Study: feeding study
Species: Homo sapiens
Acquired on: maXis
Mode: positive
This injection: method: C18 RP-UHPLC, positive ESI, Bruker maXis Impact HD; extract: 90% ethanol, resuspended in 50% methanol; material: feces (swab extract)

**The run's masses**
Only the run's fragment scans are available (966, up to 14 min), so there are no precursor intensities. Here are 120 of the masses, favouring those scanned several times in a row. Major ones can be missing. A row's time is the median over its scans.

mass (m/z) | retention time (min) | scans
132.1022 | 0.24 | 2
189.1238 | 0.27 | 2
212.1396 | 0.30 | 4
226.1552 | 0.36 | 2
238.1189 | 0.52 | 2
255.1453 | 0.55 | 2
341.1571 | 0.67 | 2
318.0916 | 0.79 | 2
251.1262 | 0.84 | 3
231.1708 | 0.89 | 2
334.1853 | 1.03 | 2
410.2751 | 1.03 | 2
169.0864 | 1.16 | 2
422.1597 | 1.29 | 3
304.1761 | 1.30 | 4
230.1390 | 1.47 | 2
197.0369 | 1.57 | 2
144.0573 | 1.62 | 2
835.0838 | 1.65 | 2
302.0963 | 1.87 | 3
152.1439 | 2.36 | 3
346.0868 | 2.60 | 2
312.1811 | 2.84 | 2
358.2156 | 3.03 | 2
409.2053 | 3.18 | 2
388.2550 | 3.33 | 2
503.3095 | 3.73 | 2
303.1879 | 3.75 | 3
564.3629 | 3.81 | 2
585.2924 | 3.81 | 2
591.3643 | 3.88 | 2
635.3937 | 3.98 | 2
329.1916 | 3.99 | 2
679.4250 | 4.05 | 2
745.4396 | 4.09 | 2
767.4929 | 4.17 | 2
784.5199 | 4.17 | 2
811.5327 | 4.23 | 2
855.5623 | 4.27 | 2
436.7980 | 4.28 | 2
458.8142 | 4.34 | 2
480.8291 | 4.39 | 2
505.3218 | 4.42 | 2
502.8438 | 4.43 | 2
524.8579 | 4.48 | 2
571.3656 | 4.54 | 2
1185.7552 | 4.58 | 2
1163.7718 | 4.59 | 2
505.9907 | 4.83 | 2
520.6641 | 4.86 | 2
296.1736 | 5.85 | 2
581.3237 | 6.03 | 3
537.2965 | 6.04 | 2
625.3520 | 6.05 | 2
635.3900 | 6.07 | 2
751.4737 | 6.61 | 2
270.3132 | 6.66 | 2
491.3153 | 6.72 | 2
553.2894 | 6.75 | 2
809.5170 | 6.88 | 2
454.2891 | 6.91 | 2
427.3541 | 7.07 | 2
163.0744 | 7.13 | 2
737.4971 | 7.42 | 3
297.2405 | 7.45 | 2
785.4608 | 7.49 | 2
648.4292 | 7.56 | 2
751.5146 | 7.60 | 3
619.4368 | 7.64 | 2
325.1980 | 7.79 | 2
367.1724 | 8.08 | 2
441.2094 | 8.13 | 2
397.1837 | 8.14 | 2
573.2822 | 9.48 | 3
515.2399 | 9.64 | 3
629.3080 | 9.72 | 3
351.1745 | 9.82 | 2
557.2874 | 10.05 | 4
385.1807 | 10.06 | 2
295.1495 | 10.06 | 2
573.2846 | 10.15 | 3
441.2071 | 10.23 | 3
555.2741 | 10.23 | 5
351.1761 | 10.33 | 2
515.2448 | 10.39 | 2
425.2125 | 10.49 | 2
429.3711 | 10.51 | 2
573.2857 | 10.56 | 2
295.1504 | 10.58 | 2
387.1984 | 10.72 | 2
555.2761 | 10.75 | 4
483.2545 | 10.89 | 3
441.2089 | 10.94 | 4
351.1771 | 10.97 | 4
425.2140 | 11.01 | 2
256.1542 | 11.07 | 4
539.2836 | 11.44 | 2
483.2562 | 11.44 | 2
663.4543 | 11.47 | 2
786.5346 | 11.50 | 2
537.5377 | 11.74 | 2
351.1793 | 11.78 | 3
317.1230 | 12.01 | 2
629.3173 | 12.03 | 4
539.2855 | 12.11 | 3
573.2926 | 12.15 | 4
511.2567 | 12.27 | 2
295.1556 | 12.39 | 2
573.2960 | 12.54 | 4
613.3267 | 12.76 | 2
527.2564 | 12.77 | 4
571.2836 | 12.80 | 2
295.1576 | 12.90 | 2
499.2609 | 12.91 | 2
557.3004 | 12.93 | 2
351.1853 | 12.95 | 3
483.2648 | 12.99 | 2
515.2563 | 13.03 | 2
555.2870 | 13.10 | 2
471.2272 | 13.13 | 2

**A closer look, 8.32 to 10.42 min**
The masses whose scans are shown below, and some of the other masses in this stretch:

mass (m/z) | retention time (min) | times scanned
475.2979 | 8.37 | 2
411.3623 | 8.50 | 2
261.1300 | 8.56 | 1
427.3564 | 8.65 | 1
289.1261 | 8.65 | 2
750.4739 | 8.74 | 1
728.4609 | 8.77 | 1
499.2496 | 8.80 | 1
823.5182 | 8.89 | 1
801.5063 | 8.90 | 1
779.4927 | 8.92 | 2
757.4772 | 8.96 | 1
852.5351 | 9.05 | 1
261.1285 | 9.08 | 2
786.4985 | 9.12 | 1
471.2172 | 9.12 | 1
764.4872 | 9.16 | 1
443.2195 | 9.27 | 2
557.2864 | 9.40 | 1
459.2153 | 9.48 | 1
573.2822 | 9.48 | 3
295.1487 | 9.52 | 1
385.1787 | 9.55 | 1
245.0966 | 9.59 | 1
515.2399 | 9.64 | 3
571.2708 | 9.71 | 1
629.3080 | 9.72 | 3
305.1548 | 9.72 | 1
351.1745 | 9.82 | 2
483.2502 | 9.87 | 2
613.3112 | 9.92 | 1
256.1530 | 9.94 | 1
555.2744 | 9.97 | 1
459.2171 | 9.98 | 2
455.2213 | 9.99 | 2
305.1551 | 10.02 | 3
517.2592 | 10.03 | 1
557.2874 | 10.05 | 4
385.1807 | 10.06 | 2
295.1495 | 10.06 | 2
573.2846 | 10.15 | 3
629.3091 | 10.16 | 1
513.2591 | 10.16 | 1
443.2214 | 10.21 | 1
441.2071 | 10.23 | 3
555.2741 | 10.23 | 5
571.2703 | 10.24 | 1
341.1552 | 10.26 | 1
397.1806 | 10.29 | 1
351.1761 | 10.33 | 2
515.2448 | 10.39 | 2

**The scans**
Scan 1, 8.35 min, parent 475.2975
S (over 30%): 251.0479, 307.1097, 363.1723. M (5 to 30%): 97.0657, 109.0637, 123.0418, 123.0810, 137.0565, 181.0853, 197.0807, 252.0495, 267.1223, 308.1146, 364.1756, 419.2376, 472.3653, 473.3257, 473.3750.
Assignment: Ion C28H44O4P+, likely [M+H]+ of C28H43O4P; structure open. (p = 0.87).
Ranked candidates for C28H43O4P [M+H]+: bis(2,4-ditert-butylphenyl) hydrogen phosphate, CC(C)(C)c1ccc(OP(=O)(O)Oc2ccc(C(C)(C)C)cc2C(C)(C)C)c(C(C)(C)C)c1, p=44%; bis(2,6-ditert-butylphenyl) hydrogen phosphate, CC(C)(C)c1cccc(C(C)(C)C)c1OP(=O)(O)Oc1c(C(C)(C)C)cccc1C(C)(C)C, p=7%; bis(4-tert-butylphenyl) 2-ethylhexyl phosphate, CCCCC(CC)COP(=O)(Oc1ccc(C(C)(C)C)cc1)Oc1ccc(C(C)(C)C)cc1, p=4%; CC(C)(C)CC(C)(C)c1ccc(OP(=O)(O)Oc2ccc(C(C)(C)CC(C)(C)C)cc2)cc1, p=3%; not listed, p=42%
Annotated peaks: 419.2376 = C24H36O4P+ loss of C4H8; 363.1723 = C20H28O4P+; 307.1097 = C16H20O4P+; 123.0810 = C8H11O+; 109.0637 = C7H9O+; 97.0657 = C6H9O+

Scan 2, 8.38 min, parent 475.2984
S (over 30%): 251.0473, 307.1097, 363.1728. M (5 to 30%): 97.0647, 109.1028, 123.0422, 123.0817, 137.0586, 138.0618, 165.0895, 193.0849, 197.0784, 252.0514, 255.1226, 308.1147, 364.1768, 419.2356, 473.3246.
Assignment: Ion C28H44O4P+, likely [M+H]+ of C28H43O4P; structure open. (p = 0.87).
Ranked candidates for C28H43O4P [M+H]+: bis(2,4-ditert-butylphenyl) hydrogen phosphate, CC(C)(C)c1ccc(OP(=O)(O)Oc2ccc(C(C)(C)C)cc2C(C)(C)C)c(C(C)(C)C)c1, p=44%; bis(2,6-ditert-butylphenyl) hydrogen phosphate, CC(C)(C)c1cccc(C(C)(C)C)c1OP(=O)(O)Oc1c(C(C)(C)C)cccc1C(C)(C)C, p=7%; bis(4-tert-butylphenyl) 2-ethylhexyl phosphate, CCCCC(CC)COP(=O)(Oc1ccc(C(C)(C)C)cc1)Oc1ccc(C(C)(C)C)cc1, p=4%; CC(C)(C)CC(C)(C)c1ccc(OP(=O)(O)Oc2ccc(C(C)(C)CC(C)(C)C)cc2)cc1, p=3%; not listed, p=42%
Annotated peaks: 419.2356 = C24H36O4P+ loss of C4H8; 363.1728 = C20H28O4P+; 307.1097 = C16H20O4P+; 123.0817 = C8H11O+; 109.1028 = C8H13+; 97.0647 = C6H9O+

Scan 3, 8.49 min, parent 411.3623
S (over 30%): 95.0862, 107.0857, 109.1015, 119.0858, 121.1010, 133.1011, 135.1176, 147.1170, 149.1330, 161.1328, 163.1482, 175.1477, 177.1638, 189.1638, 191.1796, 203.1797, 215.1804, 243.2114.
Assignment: Ion C29H47O+, likely [M+H]+ of C29H46O; structure open. (p = 0.82).
Ranked candidates for C29H46O [M+H]+: CC1(C)CCC2CCC3(C)C(=CCC4C5(C)CCC(=O)C(C)(C)C5CCC43C)C2C1, p=29%; CC1CCC2(C)CCC3(C)C(=CCC4C5(C)CCC(=O)C(C)C5CCC43C)C2C1C, p=3%; not listed, p=68%
Annotated peaks: 243.2114 = C18H27+; 215.1804 = C16H23+; 203.1797 = C15H23+; 191.1796 = C14H23+; 189.1638 = C14H21+; 177.1638 = C13H21+; 175.1477 = C13H19+; 163.1482 = C12H19+; 161.1328 = C12H17+; 149.1330 = C11H17+; 147.1170 = C11H15+; 135.1176 = C10H15+; 133.1011 = C10H13+; 121.1010 = C9H13+; 119.0858 = C9H11+; 109.1015 = C8H13+; 107.0857 = C8H11+; 95.0862 = C7H11+

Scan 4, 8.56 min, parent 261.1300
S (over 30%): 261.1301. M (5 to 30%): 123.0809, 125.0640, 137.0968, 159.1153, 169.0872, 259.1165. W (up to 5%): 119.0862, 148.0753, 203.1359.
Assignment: The ion is C19H17O+. This scan alone may not settle the call.

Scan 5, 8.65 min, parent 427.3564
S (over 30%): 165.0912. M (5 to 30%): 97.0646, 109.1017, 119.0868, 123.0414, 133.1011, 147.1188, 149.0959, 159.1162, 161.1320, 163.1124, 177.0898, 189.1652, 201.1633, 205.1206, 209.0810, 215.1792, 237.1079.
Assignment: Best ion formula, uncertain: C29H47O2+. (p = 0.79).
Annotated peaks: 215.1792 = C16H23+; 201.1633 = C15H21+; 189.1652 = C14H21+; 177.0898 = C11H13O2+; 165.0912 = C10H13O2+; 163.1124 = C11H15O+; 161.1320 = C12H17+; 159.1162 = C12H15+; 149.0959 = C10H13O+; 147.1188 = C11H15+; 133.1011 = C10H13+; 119.0868 = C9H11+; 109.1017 = C8H13+; 97.0646 = C6H9O+

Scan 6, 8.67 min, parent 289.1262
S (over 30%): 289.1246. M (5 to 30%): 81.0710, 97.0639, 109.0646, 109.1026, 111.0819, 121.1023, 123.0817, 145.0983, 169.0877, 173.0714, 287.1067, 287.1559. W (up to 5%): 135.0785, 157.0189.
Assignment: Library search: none. No formula scored well. Neutral losses: C6H12O6 to 109.0646. Small ions: 121.1023 C9H13+, 109.1026 C8H13+, 81.0710 C6H9+.

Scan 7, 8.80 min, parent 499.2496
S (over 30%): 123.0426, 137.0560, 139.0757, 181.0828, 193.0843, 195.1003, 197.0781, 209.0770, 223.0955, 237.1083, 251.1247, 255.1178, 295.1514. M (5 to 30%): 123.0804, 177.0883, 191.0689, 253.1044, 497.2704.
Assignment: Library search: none. No formula scored well.

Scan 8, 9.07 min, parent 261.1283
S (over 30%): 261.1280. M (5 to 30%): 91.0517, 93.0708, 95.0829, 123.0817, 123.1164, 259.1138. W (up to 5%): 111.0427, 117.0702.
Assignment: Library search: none. Tentative formulas, best first: C11H21N2O3S+, score 0.40. Small ions: 93.0708 C7H9+.

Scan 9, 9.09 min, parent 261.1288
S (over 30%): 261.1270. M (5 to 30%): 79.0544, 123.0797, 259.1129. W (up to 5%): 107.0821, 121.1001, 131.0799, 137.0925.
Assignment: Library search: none. Tentative formulas, best first: C11H21N2O3S+, score 0.13.

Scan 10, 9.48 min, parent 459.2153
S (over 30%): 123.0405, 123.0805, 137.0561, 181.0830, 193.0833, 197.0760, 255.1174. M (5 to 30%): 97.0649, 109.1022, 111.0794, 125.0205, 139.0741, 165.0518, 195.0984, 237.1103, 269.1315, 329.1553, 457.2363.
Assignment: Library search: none. No formula scored well. Small ions: 109.1022 C8H13+.

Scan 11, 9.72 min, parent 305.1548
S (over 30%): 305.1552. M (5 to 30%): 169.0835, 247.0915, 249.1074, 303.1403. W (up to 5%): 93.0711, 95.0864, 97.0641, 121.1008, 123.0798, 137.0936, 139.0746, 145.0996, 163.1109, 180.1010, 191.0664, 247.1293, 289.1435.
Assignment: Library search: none. No formula scored well. Small ions: 93.0711 C7H9+.

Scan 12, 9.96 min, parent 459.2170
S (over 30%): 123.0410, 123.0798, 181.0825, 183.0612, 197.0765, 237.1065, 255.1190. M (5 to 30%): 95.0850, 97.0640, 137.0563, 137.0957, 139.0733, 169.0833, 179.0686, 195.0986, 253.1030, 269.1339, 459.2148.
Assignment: Likely magnesium adduct ion: MgC16H38N3O8Cl+. (p = 0.57)

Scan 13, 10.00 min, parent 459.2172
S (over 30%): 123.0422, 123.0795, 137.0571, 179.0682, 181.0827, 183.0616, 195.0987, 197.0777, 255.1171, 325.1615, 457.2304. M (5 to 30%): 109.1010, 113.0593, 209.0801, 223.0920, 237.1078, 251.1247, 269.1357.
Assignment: Likely magnesium adduct ion: MgC16H38N3O8Cl+. (p = 0.57)

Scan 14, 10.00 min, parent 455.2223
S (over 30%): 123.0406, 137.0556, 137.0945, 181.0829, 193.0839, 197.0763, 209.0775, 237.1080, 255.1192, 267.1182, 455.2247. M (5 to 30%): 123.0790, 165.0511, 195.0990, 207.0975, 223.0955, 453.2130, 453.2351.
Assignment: Ion C21H36NaO9+, likely [M+Na]+ of C21H36O9; structure open. This scan alone may not settle the call. (p = 0.81).
Annotated peaks: 455.2247 = C21H36NaO9+ (precursor); 267.1182 = C12H20NaO5+; 255.1192 = C11H20NaO5+; 237.1080 = C11H18NaO4+; 209.0775 = C9H14NaO4+; 195.0990 = C9H16NaO3+; 193.0839 = C9H14NaO3+; 181.0829 = C8H14NaO3+; 165.0511 = C7H10NaO3+; 137.0945 = C7H14NaO+; 123.0790 = C6H12NaO+; 123.0406 = C5H8NaO2+

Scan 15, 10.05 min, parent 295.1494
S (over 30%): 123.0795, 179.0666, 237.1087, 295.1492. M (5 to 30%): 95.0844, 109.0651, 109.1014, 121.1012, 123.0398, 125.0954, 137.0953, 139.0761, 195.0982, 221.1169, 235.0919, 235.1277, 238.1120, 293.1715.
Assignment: Best ion formula, uncertain: C14H24NaO5+. This scan alone may not settle the call. (p = 0.62).
Annotated peaks: 295.1492 = C14H24NaO5+ (precursor); 237.1087 = C11H18NaO4+ loss of C3H6O; 195.0982 = C9H16NaO3+; 179.0666 = C8H12NaO3+; 139.0761 = C8H11O2+; 121.1012 = C9H13+; 109.1014 = C8H13+; 109.0651 = C7H9O+

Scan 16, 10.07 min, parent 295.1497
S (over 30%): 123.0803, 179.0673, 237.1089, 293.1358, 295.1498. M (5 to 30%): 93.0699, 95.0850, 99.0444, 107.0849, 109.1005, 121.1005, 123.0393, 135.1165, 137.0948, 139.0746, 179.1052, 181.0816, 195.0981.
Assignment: Best ion formula, uncertain: C14H24NaO5+. This scan alone may not settle the call. (p = 0.63).
Annotated peaks: 295.1498 = C14H24NaO5+ (precursor); 237.1089 = C11H18NaO4+ loss of C3H6O; 195.0981 = C9H16NaO3+; 179.0673 = C8H12NaO3+; 99.0444 = C5H7O2+; 93.0699 = C7H9+

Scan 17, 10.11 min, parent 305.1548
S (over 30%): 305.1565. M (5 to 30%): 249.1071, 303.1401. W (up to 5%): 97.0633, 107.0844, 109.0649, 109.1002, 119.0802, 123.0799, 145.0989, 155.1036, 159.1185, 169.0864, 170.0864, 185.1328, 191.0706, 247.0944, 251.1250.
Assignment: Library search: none. No formula scored well. Neutral losses: 3 H2O to 251.1250. Small ions: 119.0802 C4H11N2O2+.

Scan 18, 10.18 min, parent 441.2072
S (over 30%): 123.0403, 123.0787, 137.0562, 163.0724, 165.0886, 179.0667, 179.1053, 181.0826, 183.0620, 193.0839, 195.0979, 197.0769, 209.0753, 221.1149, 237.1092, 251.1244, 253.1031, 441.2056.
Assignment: Best ion formula, uncertain: C20H34NaO9+. This scan alone may not settle the call. (p = 0.71).
Annotated peaks: 253.1031 = C11H18NaO5+; 251.1244 = C12H20NaO4+; 237.1092 = C11H18NaO4+; 221.1149 = C11H18NaO3+; 197.0769 = C8H14NaO4+; 195.0979 = C9H16NaO3+; 193.0839 = C9H14NaO3+; 183.0620 = C7H12NaO4+; 181.0826 = C8H14NaO3+; 179.0667 = C8H12NaO3+; 165.0886 = C8H14NaO2+; 163.0724 = C8H12NaO2+; 137.0562 = C6H10NaO2+; 123.0787 = C6H12NaO+; 123.0403 = C5H8NaO2+

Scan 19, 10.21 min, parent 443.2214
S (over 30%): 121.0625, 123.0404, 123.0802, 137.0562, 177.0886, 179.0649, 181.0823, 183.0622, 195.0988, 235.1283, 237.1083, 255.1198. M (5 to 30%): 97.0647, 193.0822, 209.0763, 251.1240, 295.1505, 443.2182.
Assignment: Ion C20H36NaO9+, likely [M+Na]+ of C20H36O9; structure open. (p = 0.70).
Annotated peaks: 295.1505 = C14H24NaO5+; 255.1198 = C11H20NaO5+; 251.1240 = C12H20NaO4+; 237.1083 = C11H18NaO4+; 195.0988 = C9H16NaO3+; 193.0822 = C9H14NaO3+; 183.0622 = C7H12NaO4+; 181.0823 = C8H14NaO3+; 177.0886 = C9H14NaO2+; 137.0562 = C6H10NaO2+; 123.0404 = C5H8NaO2+; 121.0625 = C6H10NaO+

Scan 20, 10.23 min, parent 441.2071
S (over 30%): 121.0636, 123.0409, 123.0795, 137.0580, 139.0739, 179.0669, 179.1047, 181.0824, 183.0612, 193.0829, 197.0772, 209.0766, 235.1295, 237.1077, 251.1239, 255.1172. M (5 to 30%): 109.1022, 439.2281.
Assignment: Best ion formula, uncertain: C20H34NaO9+. This scan alone may not settle the call. (p = 0.76).
Annotated peaks: 251.1239 = C12H20NaO4+; 235.1295 = C12H20NaO3+; 197.0772 = C8H14NaO4+; 193.0829 = C9H14NaO3+; 181.0824 = C8H14NaO3+; 179.1047 = C9H16NaO2+; 179.0669 = C8H12NaO3+; 139.0739 = C6H12NaO2+; 137.0580 = C6H10NaO2+; 123.0409 = C5H8NaO2+; 109.1022 = C8H13+

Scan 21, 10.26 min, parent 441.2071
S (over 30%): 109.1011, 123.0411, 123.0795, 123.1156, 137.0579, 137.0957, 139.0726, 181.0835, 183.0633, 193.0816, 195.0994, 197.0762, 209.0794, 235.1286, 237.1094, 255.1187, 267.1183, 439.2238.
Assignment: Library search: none. No formula scored well.

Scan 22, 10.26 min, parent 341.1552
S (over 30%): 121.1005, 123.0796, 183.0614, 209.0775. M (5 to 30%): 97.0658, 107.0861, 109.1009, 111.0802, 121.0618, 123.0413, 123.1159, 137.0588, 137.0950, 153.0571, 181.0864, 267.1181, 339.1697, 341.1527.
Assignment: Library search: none. No formula scored well.

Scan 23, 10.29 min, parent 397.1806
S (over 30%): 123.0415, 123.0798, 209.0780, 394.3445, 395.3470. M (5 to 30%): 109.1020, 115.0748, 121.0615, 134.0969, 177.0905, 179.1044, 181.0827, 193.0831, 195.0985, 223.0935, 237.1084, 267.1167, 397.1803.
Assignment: Ion C18H30NaO8+, likely [M+Na]+ of C18H30O8; structure open. This scan alone may not settle the call. (p = 0.75).
Annotated peaks: 397.1803 = C18H30NaO8+ (precursor); 237.1084 = C11H18NaO4+; 223.0935 = C10H16NaO4+; 209.0780 = C9H14NaO4+; 195.0985 = C9H16NaO3+; 193.0831 = C9H14NaO3+; 181.0827 = C8H14NaO3+; 179.1044 = C9H16NaO2+; 123.0415 = C5H8NaO2+; 121.0615 = C6H10NaO+; 115.0748 = C6H11O2+; 109.1020 = C8H13+

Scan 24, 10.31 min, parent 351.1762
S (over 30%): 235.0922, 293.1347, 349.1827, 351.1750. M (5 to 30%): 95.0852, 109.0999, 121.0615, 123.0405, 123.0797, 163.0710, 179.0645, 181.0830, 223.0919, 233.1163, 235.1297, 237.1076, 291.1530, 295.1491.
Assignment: Ion C17H28NaO6+, likely [M+Na]+ of C17H28O6; structure open. This scan alone may not settle the call. (p = 0.70).
Annotated peaks: 351.1750 = C17H28NaO6+ (precursor); 293.1347 = C14H22NaO5+ loss of C3H6O; 235.1297 = C12H20NaO3+; 235.0922 = C11H16NaO4+; 181.0830 = C8H14NaO3+; 123.0405 = C5H8NaO2+; 121.0615 = C6H10NaO+

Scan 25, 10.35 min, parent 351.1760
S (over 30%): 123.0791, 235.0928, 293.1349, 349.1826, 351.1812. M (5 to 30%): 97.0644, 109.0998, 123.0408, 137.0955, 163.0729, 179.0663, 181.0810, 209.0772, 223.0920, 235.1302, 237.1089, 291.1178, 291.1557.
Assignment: Best ion formula, uncertain: C17H28NaO6+. This scan alone may not settle the call. (p = 0.72).
Annotated peaks: 351.1812 = C17H28NaO6+ (precursor); 293.1349 = C14H22NaO5+ loss of C3H6O; 291.1557 = C15H24NaO4+ loss of C2H4O2; 237.1089 = C11H18NaO4+; 235.1302 = C12H20NaO3+; 235.0928 = C11H16NaO4+; 209.0772 = C9H14NaO4+; 163.0729 = C8H12NaO2+; 123.0408 = C5H8NaO2+

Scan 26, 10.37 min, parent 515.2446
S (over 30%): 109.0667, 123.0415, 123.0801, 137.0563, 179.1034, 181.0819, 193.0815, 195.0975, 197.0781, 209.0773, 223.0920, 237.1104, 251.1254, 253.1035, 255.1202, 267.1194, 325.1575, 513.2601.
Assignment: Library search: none. No formula scored well.

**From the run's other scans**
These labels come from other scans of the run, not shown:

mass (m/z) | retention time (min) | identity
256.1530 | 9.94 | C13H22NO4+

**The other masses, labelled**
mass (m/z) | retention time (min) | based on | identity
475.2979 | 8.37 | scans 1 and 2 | probably C28H43O4P [M+H]+
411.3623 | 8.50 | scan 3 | probably C29H46O [M+H]+
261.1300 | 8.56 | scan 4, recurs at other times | probably C19H17O+ (perhaps background, or a peak's tail)
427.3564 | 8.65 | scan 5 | tentatively C29H47O2+
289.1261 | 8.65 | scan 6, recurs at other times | unknown (perhaps background, or a peak's tail)
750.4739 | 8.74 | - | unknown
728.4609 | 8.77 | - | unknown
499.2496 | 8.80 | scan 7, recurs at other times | unknown (perhaps background, or a peak's tail)
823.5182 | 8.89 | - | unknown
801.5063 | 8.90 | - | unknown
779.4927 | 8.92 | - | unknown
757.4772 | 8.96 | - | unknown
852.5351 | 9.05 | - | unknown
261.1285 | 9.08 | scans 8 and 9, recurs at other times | unknown (perhaps background, or a peak's tail)
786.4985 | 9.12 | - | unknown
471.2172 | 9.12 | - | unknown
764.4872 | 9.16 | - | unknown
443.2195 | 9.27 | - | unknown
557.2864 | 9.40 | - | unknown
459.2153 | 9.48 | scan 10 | unknown
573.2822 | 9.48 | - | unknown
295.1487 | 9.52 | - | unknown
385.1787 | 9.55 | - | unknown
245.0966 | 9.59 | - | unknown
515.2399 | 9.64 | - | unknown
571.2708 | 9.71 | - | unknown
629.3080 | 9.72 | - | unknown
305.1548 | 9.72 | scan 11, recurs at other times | unknown (perhaps background, or a peak's tail)
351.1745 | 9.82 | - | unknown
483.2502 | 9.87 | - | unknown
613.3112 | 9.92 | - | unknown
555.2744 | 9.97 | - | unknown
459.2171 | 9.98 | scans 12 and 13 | probably a magnesium adduct ion
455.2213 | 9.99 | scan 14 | probably C21H36O9 [M+Na]+
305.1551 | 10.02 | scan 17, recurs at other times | unknown (perhaps background, or a peak's tail)
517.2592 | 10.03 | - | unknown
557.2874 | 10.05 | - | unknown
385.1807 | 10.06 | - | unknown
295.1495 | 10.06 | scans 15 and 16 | tentatively C14H24NaO5+
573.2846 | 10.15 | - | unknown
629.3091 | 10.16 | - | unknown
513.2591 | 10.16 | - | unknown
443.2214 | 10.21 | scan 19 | probably C20H36O9 [M+Na]+
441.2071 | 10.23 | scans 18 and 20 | tentatively C20H34NaO9+
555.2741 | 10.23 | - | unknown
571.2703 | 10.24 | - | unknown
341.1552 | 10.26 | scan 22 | unknown
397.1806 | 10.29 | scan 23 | probably C18H30O8 [M+Na]+
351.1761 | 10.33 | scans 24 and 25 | probably C17H28O6 [M+Na]+
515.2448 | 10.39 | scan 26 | unknown